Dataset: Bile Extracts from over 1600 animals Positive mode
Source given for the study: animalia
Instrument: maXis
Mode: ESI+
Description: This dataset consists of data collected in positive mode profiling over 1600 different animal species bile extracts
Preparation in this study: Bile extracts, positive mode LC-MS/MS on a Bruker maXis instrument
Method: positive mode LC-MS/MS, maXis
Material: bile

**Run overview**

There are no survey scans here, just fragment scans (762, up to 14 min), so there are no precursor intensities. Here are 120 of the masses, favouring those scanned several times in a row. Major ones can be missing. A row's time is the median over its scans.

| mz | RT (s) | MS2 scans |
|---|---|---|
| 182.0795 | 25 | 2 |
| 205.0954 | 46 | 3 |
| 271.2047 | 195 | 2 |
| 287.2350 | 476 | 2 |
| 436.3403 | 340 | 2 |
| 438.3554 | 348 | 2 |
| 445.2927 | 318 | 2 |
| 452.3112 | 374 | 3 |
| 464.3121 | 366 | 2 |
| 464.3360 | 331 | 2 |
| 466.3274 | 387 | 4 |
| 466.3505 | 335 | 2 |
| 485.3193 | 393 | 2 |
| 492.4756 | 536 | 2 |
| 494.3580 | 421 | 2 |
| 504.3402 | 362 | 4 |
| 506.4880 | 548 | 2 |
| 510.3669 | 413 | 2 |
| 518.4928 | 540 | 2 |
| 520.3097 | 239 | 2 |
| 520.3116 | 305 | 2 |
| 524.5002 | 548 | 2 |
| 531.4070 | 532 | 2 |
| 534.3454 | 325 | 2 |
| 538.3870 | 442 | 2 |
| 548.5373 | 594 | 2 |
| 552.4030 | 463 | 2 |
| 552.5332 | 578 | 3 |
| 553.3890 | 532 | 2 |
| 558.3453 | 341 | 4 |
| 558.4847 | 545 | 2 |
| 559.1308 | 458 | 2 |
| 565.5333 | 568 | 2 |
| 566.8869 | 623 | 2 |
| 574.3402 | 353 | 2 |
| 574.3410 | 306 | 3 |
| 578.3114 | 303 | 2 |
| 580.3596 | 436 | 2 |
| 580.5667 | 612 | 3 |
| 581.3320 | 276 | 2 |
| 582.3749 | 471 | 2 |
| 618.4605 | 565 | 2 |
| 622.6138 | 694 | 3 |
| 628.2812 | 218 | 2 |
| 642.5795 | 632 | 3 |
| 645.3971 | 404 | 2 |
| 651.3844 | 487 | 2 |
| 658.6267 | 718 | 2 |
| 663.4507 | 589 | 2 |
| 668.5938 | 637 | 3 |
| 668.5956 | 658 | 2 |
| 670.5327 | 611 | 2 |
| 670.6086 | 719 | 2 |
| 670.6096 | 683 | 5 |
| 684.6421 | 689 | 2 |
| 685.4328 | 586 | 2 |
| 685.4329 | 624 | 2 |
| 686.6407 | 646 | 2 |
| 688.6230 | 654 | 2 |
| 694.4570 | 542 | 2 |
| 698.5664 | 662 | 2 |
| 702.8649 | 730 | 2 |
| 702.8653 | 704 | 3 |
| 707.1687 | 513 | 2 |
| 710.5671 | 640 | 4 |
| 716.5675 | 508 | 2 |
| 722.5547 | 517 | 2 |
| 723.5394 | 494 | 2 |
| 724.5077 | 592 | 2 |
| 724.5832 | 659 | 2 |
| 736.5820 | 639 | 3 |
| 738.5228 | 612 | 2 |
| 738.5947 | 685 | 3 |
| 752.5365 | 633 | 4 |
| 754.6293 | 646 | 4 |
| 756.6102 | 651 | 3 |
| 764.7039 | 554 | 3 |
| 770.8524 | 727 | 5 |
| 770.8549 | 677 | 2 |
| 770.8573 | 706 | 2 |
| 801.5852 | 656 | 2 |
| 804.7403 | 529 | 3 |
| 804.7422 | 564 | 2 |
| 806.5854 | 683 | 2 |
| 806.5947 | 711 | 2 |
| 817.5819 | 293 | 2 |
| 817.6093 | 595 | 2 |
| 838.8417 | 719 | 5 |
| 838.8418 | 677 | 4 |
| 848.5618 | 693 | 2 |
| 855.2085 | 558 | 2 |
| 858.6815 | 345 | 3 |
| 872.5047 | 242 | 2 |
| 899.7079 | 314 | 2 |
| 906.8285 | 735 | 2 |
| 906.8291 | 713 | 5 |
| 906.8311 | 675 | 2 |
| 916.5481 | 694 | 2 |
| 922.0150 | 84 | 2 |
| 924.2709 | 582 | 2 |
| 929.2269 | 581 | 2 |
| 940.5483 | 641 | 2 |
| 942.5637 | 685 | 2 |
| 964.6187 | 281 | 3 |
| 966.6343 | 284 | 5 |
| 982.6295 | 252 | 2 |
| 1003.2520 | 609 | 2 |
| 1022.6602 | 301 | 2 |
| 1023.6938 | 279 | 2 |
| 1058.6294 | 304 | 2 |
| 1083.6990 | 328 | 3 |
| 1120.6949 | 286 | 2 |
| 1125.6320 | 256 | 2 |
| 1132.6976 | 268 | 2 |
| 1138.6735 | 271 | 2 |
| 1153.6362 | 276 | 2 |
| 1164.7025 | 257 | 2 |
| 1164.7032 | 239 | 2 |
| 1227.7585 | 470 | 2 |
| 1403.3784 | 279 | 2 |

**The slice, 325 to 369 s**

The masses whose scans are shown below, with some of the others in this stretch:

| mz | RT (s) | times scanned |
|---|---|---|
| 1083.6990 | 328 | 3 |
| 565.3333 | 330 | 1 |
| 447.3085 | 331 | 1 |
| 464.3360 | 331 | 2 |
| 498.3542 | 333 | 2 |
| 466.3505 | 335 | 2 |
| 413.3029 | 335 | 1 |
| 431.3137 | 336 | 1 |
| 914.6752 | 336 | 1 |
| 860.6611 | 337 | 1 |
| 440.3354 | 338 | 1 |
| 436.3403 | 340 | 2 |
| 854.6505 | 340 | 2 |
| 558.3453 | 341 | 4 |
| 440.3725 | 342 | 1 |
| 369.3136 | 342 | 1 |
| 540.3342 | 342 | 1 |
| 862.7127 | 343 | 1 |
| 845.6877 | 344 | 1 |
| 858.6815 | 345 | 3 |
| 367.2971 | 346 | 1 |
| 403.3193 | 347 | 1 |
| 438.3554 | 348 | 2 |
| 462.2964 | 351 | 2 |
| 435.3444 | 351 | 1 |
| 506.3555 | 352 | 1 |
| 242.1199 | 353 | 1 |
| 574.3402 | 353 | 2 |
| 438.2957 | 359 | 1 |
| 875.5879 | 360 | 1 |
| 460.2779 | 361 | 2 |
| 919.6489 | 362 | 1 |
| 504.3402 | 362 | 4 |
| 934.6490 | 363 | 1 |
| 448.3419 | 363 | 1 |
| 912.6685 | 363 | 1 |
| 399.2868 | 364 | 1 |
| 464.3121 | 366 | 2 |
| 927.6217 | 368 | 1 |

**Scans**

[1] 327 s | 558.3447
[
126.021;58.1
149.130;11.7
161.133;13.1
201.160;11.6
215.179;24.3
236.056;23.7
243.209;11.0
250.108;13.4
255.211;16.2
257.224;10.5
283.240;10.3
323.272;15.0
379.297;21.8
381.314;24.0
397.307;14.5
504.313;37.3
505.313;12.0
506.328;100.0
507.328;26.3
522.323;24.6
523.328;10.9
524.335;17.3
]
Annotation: C29H52NO7S+; most likely C29H51NO7S as [M+H]+. No structure assigned. (p = 0.88).
Ranked candidates for C29H51NO7S [M+H]+: CC(CCC(O)C(C)C(=O)NCCS(=O)(=O)O)C1CCC2C3C(O)CC4CC(O)CCC4(C)C3CCC12C (in silico): 13%; none of these: 87%
Peak formulas, by exact mass: 126.021 C2H8NO3S+; 149.130 C11H17+; 161.133 C12H17+; 201.160 C15H21+; 215.179 C16H23+; 243.209 C18H27+; 257.224 C19H29+; 283.240 C21H31+; 323.272 C21H39S+; 504.313 C29H46NO4S+; 522.323 C29H48NO5S+

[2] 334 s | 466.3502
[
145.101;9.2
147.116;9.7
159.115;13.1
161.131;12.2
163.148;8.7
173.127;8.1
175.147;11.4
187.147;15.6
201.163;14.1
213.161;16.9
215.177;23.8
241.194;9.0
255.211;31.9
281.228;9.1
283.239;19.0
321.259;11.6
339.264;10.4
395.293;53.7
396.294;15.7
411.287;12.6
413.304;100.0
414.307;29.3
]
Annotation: Ion formula probably C27H48NO5+. (p = 0.83).
Peak formulas, by exact mass: 145.101 C11H13+; 147.116 C11H15+; 159.115 C12H15+; 161.131 C12H17+; 163.148 C12H19+; 175.147 C13H19+; 187.147 C14H19+; 201.163 C15H21+; 213.161 C16H21+; 215.177 C16H23+; 241.194 C18H25+; 255.211 C19H27+; 339.264 C24H35O+; 395.293 C27H39O2+; 413.304 C27H41O3+

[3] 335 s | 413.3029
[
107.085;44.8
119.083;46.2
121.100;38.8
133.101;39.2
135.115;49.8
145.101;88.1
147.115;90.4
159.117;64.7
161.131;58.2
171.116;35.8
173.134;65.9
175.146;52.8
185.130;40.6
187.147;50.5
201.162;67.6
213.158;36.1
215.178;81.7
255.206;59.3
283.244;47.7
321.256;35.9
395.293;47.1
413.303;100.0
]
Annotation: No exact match. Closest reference: a known compound, CC(CCC(O)C(C)C(=O)O)C1CCC2C3C(O)CC4CC(O)CCC4(C)C3CCC12C ([M+H-2H2O]+ 415.3207), shifted by -2.0157 (-H2). Ion formula C27H41O3+. The link is tentative.
Peak formulas, by exact mass: 107.085 C8H11+; 119.083 C9H11+; 121.100 C9H13+; 133.101 C10H13+; 135.115 C10H15+; 145.101 C11H13+; 147.115 C11H15+; 159.117 C12H15+; 161.131 C12H17+; 171.116 C13H15+; 175.146 C13H19+; 185.130 C14H17+; 187.147 C14H19+; 201.162 C15H21+; 215.178 C16H23+; 255.206 C19H27+; 321.256 C24H33+; 395.293 C27H39O2+; 413.303 C27H41O3+ (precursor)

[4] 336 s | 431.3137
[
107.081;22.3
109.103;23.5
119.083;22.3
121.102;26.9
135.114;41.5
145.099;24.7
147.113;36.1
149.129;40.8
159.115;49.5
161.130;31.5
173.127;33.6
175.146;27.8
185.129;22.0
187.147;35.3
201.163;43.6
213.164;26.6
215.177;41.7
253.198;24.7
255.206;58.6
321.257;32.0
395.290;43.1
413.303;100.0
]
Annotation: Composition C27H43O4+; not identified further. (p = 1.00).
Peak formulas, by exact mass: 119.083 C9H11+; 145.099 C11H13+; 159.115 C12H15+; 161.130 C12H17+; 175.146 C13H19+; 185.129 C14H17+; 187.147 C14H19+; 201.163 C15H21+; 213.164 C16H21+; 215.177 C16H23+; 255.206 C19H27+; 321.257 C24H33+; 395.290 C27H39O2+; 413.303 C27H41O3+

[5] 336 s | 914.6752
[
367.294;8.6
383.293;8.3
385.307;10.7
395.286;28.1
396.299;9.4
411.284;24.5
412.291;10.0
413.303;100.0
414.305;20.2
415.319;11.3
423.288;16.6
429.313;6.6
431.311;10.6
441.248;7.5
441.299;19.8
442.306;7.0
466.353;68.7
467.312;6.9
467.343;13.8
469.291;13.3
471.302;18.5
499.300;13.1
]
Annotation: Ion formula probably C54H92NO10+. Another ion of the same compound would help confirm this. (p = 0.67).
Peak formulas, by exact mass: 367.294 C26H39O+; 383.293 C26H39O2+; 385.307 C26H41O2+; 411.284 C27H39O3+; 412.291 C19H42NO8+; 413.303 C27H41O3+; 415.319 C27H43O3+; 429.313 C31H41O+; 431.311 C27H43O4+; 442.306 C31H40NO+; 466.353 C27H48NO5+; 467.312 C30H43O4+; 469.291 C29H41O5+

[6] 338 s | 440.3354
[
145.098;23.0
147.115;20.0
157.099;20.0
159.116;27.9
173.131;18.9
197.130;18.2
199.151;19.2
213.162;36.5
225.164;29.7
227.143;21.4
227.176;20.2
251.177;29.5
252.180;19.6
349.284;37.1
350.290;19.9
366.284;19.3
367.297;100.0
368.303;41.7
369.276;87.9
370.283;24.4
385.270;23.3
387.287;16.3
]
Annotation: Ion formula probably C25H46NO5+. (p = 0.54).
Peak formulas, by exact mass: 147.115 C11H15+; 157.099 C12H13+; 159.116 C12H15+; 173.131 C13H17+; 197.130 C15H17+; 213.162 C16H21+; 225.164 C17H21+; 227.143 C16H19O+; 227.176 C17H23+; 252.180 C11H26NO5+; 350.290 C18H40NO5+; 369.276 C25H37O2+; 387.287 C25H39O3+

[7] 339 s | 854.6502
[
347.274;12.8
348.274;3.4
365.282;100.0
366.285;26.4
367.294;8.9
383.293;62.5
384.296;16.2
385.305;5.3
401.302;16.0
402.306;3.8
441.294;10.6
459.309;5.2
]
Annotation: Ion formula probably C52H88NO8+. Another ion of the same compound would help confirm this. (p = 0.74).
Peak formulas, by exact mass: 365.282 C26H37O+; 367.294 C26H39O+; 383.293 C26H39O2+; 385.305 C26H41O2+; 401.302 C26H41O3+; 441.294 C28H41O4+; 459.309 C28H43O5+

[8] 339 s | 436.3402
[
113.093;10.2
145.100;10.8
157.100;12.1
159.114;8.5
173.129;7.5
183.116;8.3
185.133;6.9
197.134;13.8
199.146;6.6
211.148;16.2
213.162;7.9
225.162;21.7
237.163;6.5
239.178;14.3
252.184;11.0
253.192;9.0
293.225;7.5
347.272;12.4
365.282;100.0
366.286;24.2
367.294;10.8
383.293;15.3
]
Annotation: Ion formula probably C26H46NO4+. (p = 0.67).
Peak formulas, by exact mass: 145.100 C11H13+; 157.100 C12H13+; 159.114 C12H15+; 173.129 C13H17+; 183.116 C14H15+; 185.133 C14H17+; 199.146 C15H19+; 211.148 C16H19+; 213.162 C16H21+; 225.162 C17H21+; 237.163 C18H21+; 239.178 C18H23+; 347.272 C26H35+; 365.282 C26H37O+; 383.293 C26H39O2+

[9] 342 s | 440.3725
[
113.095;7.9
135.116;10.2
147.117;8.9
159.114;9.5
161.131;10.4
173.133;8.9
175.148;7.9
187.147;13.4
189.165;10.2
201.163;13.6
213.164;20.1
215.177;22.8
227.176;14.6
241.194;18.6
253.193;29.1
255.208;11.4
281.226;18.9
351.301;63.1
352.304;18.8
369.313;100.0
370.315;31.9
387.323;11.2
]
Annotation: C26H50NO4+; most likely C26H46O4 as [M+NH4]+. No structure assigned. (p = 0.97). Class: Steroids and steroid derivatives.
Peak formulas, by exact mass: 113.095 C7H13O+; 135.116 C10H15+; 147.117 C11H15+; 159.114 C12H15+; 161.131 C12H17+; 173.133 C13H17+; 175.148 C13H19+; 187.147 C14H19+; 201.163 C15H21+; 213.164 C16H21+; 215.177 C16H23+; 227.176 C17H23+; 241.194 C18H25+; 351.301 C26H39+; 369.313 C26H41O+; 387.323 C26H43O2+

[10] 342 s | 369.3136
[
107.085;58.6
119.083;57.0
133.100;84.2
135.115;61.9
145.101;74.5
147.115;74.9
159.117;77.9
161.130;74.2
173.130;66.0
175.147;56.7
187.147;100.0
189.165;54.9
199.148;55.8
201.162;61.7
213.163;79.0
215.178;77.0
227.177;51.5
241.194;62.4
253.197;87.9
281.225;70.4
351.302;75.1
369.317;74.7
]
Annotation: Composition C26H41O+; not identified further. This scan alone may not settle the call. (p = 0.90).
Peak formulas, by exact mass: 107.085 C8H11+; 133.100 C10H13+; 135.115 C10H15+; 145.101 C11H13+; 147.115 C11H15+; 159.117 C12H15+; 161.130 C12H17+; 173.130 C13H17+; 175.147 C13H19+; 187.147 C14H19+; 199.148 C15H19+; 201.162 C15H21+; 213.163 C16H21+; 215.178 C16H23+; 227.177 C17H23+; 241.194 C18H25+; 281.225 C21H29+; 351.302 C26H39+; 369.317 C26H41O+ (precursor)

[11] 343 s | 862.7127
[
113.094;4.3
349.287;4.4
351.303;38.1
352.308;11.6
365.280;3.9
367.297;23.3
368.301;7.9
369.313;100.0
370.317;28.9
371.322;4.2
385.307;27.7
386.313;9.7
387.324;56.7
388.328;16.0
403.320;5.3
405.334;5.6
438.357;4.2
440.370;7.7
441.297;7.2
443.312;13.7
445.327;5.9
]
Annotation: Appears at about the same time as scan 9, and together they fit one molecule, C26H46O4, as [M+NH4]+ there and [2M+NH4]+ here. So this ion is probably C52H96NO8+.
Peak formulas, by exact mass: 349.287 C26H37+; 351.303 C26H39+; 367.297 C26H39O+; 369.313 C26H41O+; 385.307 C26H41O2+; 387.324 C26H43O2+; 403.320 C26H43O3+; 405.334 C26H45O3+; 438.357 C26H48NO4+; 440.370 C26H50NO4+; 441.297 C28H41O4+; 443.312 C28H43O4+; 445.327 C28H45O4+

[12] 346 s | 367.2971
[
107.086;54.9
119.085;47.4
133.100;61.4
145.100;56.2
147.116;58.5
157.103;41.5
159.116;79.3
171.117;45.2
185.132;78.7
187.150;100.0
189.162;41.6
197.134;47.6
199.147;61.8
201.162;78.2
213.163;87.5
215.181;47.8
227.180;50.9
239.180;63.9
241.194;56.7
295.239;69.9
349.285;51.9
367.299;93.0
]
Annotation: Ion formula probably C26H39O+. (p = 0.53).
Peak formulas, by exact mass: 107.086 C8H11+; 119.085 C9H11+; 133.100 C10H13+; 145.100 C11H13+; 147.116 C11H15+; 159.116 C12H15+; 171.117 C13H15+; 185.132 C14H17+; 189.162 C14H21+; 199.147 C15H19+; 201.162 C15H21+; 213.163 C16H21+; 227.180 C17H23+; 239.180 C18H23+; 241.194 C18H25+; 295.239 C22H31+; 349.285 C26H37+; 367.299 C26H39O+ (precursor)

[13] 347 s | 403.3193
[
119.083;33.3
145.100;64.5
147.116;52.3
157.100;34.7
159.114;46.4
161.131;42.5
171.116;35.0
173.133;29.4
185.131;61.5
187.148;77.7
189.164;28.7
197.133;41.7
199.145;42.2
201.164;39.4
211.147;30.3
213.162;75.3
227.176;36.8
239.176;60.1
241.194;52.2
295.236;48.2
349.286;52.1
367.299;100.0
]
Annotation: Composition C26H43O3+; not identified further. (p = 1.00). Class: Steroids and steroid derivatives.
Peak formulas, by exact mass: 119.083 C9H11+; 145.100 C11H13+; 147.116 C11H15+; 157.100 C12H13+; 161.131 C12H17+; 171.116 C13H15+; 185.131 C14H17+; 187.148 C14H19+; 189.164 C14H21+; 197.133 C15H17+; 199.145 C15H19+; 201.164 C15H21+; 211.147 C16H19+; 213.162 C16H21+; 227.176 C17H23+; 241.194 C18H25+; 349.286 C26H37+; 367.299 C26H39O+

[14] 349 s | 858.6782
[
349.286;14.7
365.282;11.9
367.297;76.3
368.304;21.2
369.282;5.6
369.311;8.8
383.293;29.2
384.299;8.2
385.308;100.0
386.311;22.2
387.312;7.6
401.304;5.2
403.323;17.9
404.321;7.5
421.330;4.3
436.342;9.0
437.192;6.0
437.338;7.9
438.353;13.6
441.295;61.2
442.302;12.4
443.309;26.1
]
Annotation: C52H92NO8+; most likely C26H44O4 as [2M+NH4]+. No structure assigned. Another ion of the same compound would help confirm this. (p = 0.73).
Peak formulas, by exact mass: 349.286 C26H37+; 365.282 C26H37O+; 367.297 C26H39O+; 369.311 C26H41O+; 383.293 C26H39O2+; 385.308 C26H41O2+; 401.304 C26H41O3+; 421.330 C26H45O4+; 436.342 C26H46NO4+; 437.338 C30H45O2+; 438.353 C26H48NO4+; 441.295 C28H41O4+; 443.309 C28H43O4+

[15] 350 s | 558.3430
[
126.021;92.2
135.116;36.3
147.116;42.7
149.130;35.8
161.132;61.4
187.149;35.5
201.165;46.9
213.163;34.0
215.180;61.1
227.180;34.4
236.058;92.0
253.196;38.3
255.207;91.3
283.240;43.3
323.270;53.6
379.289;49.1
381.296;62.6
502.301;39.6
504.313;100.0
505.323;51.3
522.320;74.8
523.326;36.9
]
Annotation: C29H52NO7S+; most likely C29H51NO7S as [M+H]+. No structure assigned. (p = 0.95).
Ranked candidates for C29H51NO7S [M+H]+: CC(CCC(O)C(C)C(=O)NCCS(=O)(=O)O)C1CCC2C3C(O)CC4CC(O)CCC4(C)C3CCC12C (in silico): 8%; CC(CCC(O)C(C)C(=O)NCCS(=O)(=O)O)C1CCC2C3CCC4CC(O)CCC4(C)C3CC(O)C12C (in silico): 4%; none of these: 88%
Peak formulas, by exact mass: 126.021 C2H8NO3S+; 135.116 C10H15+; 147.116 C11H15+; 149.130 C11H17+; 161.132 C12H17+; 236.058 C8H14NO5S+; 253.196 C16H29S+; 255.207 C19H27+; 283.240 C21H31+; 381.296 C23H41O4+; 504.313 C29H46NO4S+; 522.320 C29H48NO5S+

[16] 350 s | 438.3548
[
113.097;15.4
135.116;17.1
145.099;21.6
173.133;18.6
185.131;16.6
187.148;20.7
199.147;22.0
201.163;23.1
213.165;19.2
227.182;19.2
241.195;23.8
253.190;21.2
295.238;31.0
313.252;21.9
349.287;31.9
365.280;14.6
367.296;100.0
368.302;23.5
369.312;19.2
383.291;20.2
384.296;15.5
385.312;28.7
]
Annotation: Comes out with scan 14, and the two masses fit one molecule, C26H44O4, as [2M+NH4]+ there and [M+NH4]+ here. So this ion is probably C26H48NO4+.
Ranked candidates for C26H44O4 [M+NH4]+: CCC(=O)CCC(C)C1CCC2C3C(O)CC4CC(O)CCC4(C)C3CC(O)C12C: 4%; Dihomoursodeoxycholic acid, CC(CCCCC(=O)O)C1CCC2C3C(O)CC4CC(O)CCC4(C)C3CCC12C: 4%; CC(CCCCC(=O)O)C1CCC2C1C(C)CC1C2C(O)CC2CC(O)CCC21C: 4%; none of these: 88%
Peak formulas, by exact mass: 113.097 C7H13O+; 135.116 C10H15+; 145.099 C11H13+; 173.133 C13H17+; 185.131 C14H17+; 187.148 C14H19+; 199.147 C15H19+; 201.163 C15H21+; 349.287 C26H37+; 367.296 C26H39O+; 385.312 C26H41O2+

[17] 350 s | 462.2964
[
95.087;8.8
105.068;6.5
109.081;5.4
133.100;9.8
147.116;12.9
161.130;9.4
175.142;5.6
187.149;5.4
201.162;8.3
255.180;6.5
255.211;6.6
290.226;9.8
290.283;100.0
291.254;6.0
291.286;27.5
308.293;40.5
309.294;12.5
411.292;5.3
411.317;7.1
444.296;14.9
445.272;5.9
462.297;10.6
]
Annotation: A weak lead: LPE O-18:3, C23H44NO6P, [M+H]+. (p = 0.58).
Peak formulas, by exact mass: 105.068 C8H9+; 133.100 C10H13+; 147.116 C11H15+; 161.130 C12H17+; 187.149 C14H19+; 201.162 C15H21+; 290.283 C20H36N+; 308.293 C20H38NO+; 445.272 C23H42O6P+; 462.297 C23H45NO6P+ (precursor)

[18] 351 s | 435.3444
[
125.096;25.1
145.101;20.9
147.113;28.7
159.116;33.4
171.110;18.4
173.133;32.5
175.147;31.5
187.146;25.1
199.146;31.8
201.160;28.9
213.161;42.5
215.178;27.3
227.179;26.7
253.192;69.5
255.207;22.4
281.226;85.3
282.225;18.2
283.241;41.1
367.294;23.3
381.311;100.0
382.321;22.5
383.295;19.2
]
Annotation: Composition C27H47O4+; not identified further. (p = 1.00).
Peak formulas, by exact mass: 125.096 C8H13O+; 145.101 C11H13+; 159.116 C12H15+; 173.133 C13H17+; 175.147 C13H19+; 187.146 C14H19+; 199.146 C15H19+; 213.161 C16H21+; 215.178 C16H23+; 227.179 C17H23+; 367.294 C26H39O+; 381.311 C27H41O+; 383.295 C26H39O2+

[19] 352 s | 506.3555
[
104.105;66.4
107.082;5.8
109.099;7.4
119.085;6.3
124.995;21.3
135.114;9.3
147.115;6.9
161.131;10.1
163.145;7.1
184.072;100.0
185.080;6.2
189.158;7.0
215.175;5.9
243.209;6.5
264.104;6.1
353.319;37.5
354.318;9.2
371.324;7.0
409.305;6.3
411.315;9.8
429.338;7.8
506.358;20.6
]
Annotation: Ion formula probably C26H53NO6P+. (p = 0.80). Class: Glycerophospholipids.
Peak formulas, by exact mass: 104.105 C5H14NO+; 109.099 C8H13+; 119.085 C9H11+; 135.114 C10H15+; 147.115 C11H15+; 161.131 C12H17+; 184.072 C5H15NO4P+; 243.209 C18H27+; 409.305 C21H46O5P+; 506.358 C26H53NO6P+ (precursor)

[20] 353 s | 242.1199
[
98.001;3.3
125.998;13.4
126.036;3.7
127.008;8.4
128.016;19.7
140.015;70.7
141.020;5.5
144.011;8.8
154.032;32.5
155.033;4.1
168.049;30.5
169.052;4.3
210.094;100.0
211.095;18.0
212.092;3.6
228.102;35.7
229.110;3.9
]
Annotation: C12H20NO2S+; most likely C12H19NO2S as [M+H]+. No structure assigned. (p = 0.72).
Ranked candidates for C12H19NO2S [M+H]+: CCCCCC(=O)OCCc1scnc1C: 7%; methyl 2-amino-4-hexylthiophene-3-carboxylate, CCCCCCc1csc(N)c1C(=O)OC: 4%; none of these: 89%
Peak formulas, by exact mass: 125.998 C5H4NOS+; 128.016 C5H6NOS+; 140.015 C6H6NOS+; 144.011 C5H6NO2S+; 154.032 C7H8NOS+; 210.094 C11H16NOS+; 228.102 C11H18NO2S+

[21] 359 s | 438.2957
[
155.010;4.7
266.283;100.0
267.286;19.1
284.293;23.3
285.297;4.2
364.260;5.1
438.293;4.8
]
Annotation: C21H44NO6P, [M+H]+: LPE O-16:1 or an isomer (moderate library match). The chain is known only by its carbons and double bonds.
Peak formulas, by exact mass: 266.283 C18H36N+; 284.293 C18H38NO+; 364.260 C18H39NO4P+; 438.293 C21H45NO6P+ (precursor)

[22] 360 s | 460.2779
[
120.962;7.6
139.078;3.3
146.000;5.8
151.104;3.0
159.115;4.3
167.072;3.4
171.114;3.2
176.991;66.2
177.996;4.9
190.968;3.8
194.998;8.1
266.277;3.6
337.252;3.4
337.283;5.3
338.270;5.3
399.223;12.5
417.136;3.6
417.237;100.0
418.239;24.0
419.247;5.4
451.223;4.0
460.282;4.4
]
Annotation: Comes out with scan 21, and the two masses fit one molecule, C21H44NO6P, as [M+H]+ there and [M+Na]+ here. A weak lead: LPE O-16:1, C21H44NO6P, [M+Na]+. (p = 0.52).
Peak formulas, by exact mass: 146.000 C4H5NO3P+; 176.991 C3H7NaO5P+; 337.283 C18H42O3P+; 399.223 C19H37NaO5P+; 417.237 C19H39NaO6P+; 419.247 C19H41NaO6P+; 460.282 C21H44NNaO6P+ (precursor)

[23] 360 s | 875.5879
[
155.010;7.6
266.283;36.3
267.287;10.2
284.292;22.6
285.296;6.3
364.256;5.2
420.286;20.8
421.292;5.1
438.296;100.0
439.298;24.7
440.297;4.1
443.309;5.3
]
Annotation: Comes out with scan 21, and the two masses fit one molecule, C21H44NO6P, as [M+H]+ there and [2M+H]+ here. That would make the ion C42H89N2O12P2+.
Peak formulas, by exact mass: 155.010 C3H8O5P+; 266.283 C18H36N+; 284.292 C18H38NO+; 364.256 C18H39NO4P+; 440.297 C24H42NO6+

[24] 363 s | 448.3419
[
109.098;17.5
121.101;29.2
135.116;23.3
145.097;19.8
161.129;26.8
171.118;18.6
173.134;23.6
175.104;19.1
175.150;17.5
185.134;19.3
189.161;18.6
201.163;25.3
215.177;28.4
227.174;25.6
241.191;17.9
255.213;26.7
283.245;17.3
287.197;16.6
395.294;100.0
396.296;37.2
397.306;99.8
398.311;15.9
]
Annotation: Ion formula probably C27H46NO4+.

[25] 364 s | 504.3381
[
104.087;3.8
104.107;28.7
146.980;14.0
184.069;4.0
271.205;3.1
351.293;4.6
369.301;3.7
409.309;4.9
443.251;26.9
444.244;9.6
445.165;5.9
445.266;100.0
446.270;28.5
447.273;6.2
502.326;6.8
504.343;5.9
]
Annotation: A weak lead: LPC O-16:0, C24H52NO6P, [M+Na]+. (p = 0.59).
Peak formulas, by exact mass: 104.107 C5H14NO+; 146.980 C2H5NaO4P+; 445.266 C21H43NaO6P+; 504.343 C24H52NNaO6P+ (precursor)

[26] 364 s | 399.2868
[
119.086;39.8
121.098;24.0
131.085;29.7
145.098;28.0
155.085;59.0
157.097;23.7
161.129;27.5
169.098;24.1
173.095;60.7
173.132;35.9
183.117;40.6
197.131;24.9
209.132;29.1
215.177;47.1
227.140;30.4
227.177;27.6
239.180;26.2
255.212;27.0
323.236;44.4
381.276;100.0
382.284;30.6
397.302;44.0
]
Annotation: Ion formula probably C26H39O3+. (p = 0.80).
Peak formulas, by exact mass: 119.086 C9H11+; 131.085 C10H11+; 155.085 C12H11+; 173.095 C12H13O+; 173.132 C13H17+; 183.117 C14H15+; 197.131 C15H17+; 209.132 C16H17+; 215.177 C16H23+; 227.140 C16H19O+; 227.177 C17H23+; 239.180 C18H23+; 255.212 C19H27+; 323.236 C23H31O+; 381.276 C26H37O2+

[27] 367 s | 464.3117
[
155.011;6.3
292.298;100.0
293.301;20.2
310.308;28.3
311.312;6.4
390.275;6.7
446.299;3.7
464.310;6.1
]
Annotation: Composition C23H47NO6P+; not identified further. (p = 1.00). Class: Glycerophospholipids.
Peak formulas, by exact mass: 292.298 C20H38N+; 310.308 C20H40NO+; 390.275 C20H41NO4P+; 464.310 C23H47NO6P+ (precursor)

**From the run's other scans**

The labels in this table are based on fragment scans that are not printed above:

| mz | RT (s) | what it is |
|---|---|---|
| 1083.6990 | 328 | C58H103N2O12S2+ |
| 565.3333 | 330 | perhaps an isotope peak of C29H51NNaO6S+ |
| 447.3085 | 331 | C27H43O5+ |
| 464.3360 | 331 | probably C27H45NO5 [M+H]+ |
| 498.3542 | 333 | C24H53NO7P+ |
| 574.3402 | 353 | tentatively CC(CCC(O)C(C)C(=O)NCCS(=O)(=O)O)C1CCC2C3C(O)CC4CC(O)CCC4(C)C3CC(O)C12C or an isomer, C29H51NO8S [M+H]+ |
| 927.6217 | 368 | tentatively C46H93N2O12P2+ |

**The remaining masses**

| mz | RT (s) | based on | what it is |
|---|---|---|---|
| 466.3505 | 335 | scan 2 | tentatively C27H48NO5+ |
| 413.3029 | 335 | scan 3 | C27H41O3+ |
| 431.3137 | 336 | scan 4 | C27H43O4+ |
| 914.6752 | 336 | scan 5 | tentatively C54H92NO10+ |
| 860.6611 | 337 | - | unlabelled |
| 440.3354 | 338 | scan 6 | tentatively C25H46NO5+ |
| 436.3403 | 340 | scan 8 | tentatively C26H46NO4+ |
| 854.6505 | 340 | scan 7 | tentatively C52H88NO8+ |
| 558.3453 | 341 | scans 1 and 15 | probably C29H51NO7S [M+H]+ |
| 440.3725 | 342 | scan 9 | probably C26H46O4 [M+NH4]+ |
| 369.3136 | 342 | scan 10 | probably C26H41O+ |
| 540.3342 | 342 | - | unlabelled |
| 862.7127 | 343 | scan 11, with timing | probably [2M+NH4]+ of the molecule that gives 440.3725 (C26H46O4) |
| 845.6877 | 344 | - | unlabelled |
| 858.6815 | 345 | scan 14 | probably C26H44O4 [2M+NH4]+ |
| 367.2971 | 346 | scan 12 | tentatively C26H39O+ |
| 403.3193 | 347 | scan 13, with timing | probably [M+H-H2O]+ of the molecule that gives 858.6815 (C26H44O4) |
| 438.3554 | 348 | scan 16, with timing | probably [M+NH4]+ of the molecule that gives 858.6815 (C26H44O4) |
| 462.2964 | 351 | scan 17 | tentatively LPE O-18:3, C23H44NO6P [M+H]+ |
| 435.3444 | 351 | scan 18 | C27H47O4+ |
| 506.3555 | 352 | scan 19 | tentatively C26H53NO6P+ |
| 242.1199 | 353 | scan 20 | probably C12H19NO2S [M+H]+ |
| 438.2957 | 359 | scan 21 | tentatively LPE O-16:1 or an isomer, C21H44NO6P [M+H]+ |
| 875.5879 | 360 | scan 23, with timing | probably [2M+H]+ of the molecule that gives 438.2957 (tentatively LPE O-16:1 or an isomer) |
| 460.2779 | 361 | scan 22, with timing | probably [M+Na]+ of the molecule that gives 438.2957 (tentatively LPE O-16:1 or an isomer) |
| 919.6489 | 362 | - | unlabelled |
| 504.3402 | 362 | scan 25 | tentatively LPC O-16:0, C24H52NO6P [M+Na]+ |
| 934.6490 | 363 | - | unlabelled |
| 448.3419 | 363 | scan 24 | tentatively C27H46NO4+ |
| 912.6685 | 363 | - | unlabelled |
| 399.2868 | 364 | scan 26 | tentatively C26H39O3+ |
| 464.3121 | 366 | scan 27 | C23H47NO6P+ |

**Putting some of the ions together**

- At 342 s, 2 masses probably come from one molecule, C26H46O4: 440.3725 [M+NH4]+ and 862.7127 [2M+NH4]+.
- At 345 s, 3 masses probably come from one molecule, C26H44O4: 858.6815 [2M+NH4]+, 438.3554 [M+NH4]+ and 403.3193 [M+H-H2O]+.
- At 359 s, 3 masses probably come from one molecule, tentatively LPE O-16:1 or an isomer (C21H44NO6P): 438.2957 [M+H]+, 460.2779 [M+Na]+ and 875.5879 [2M+H]+.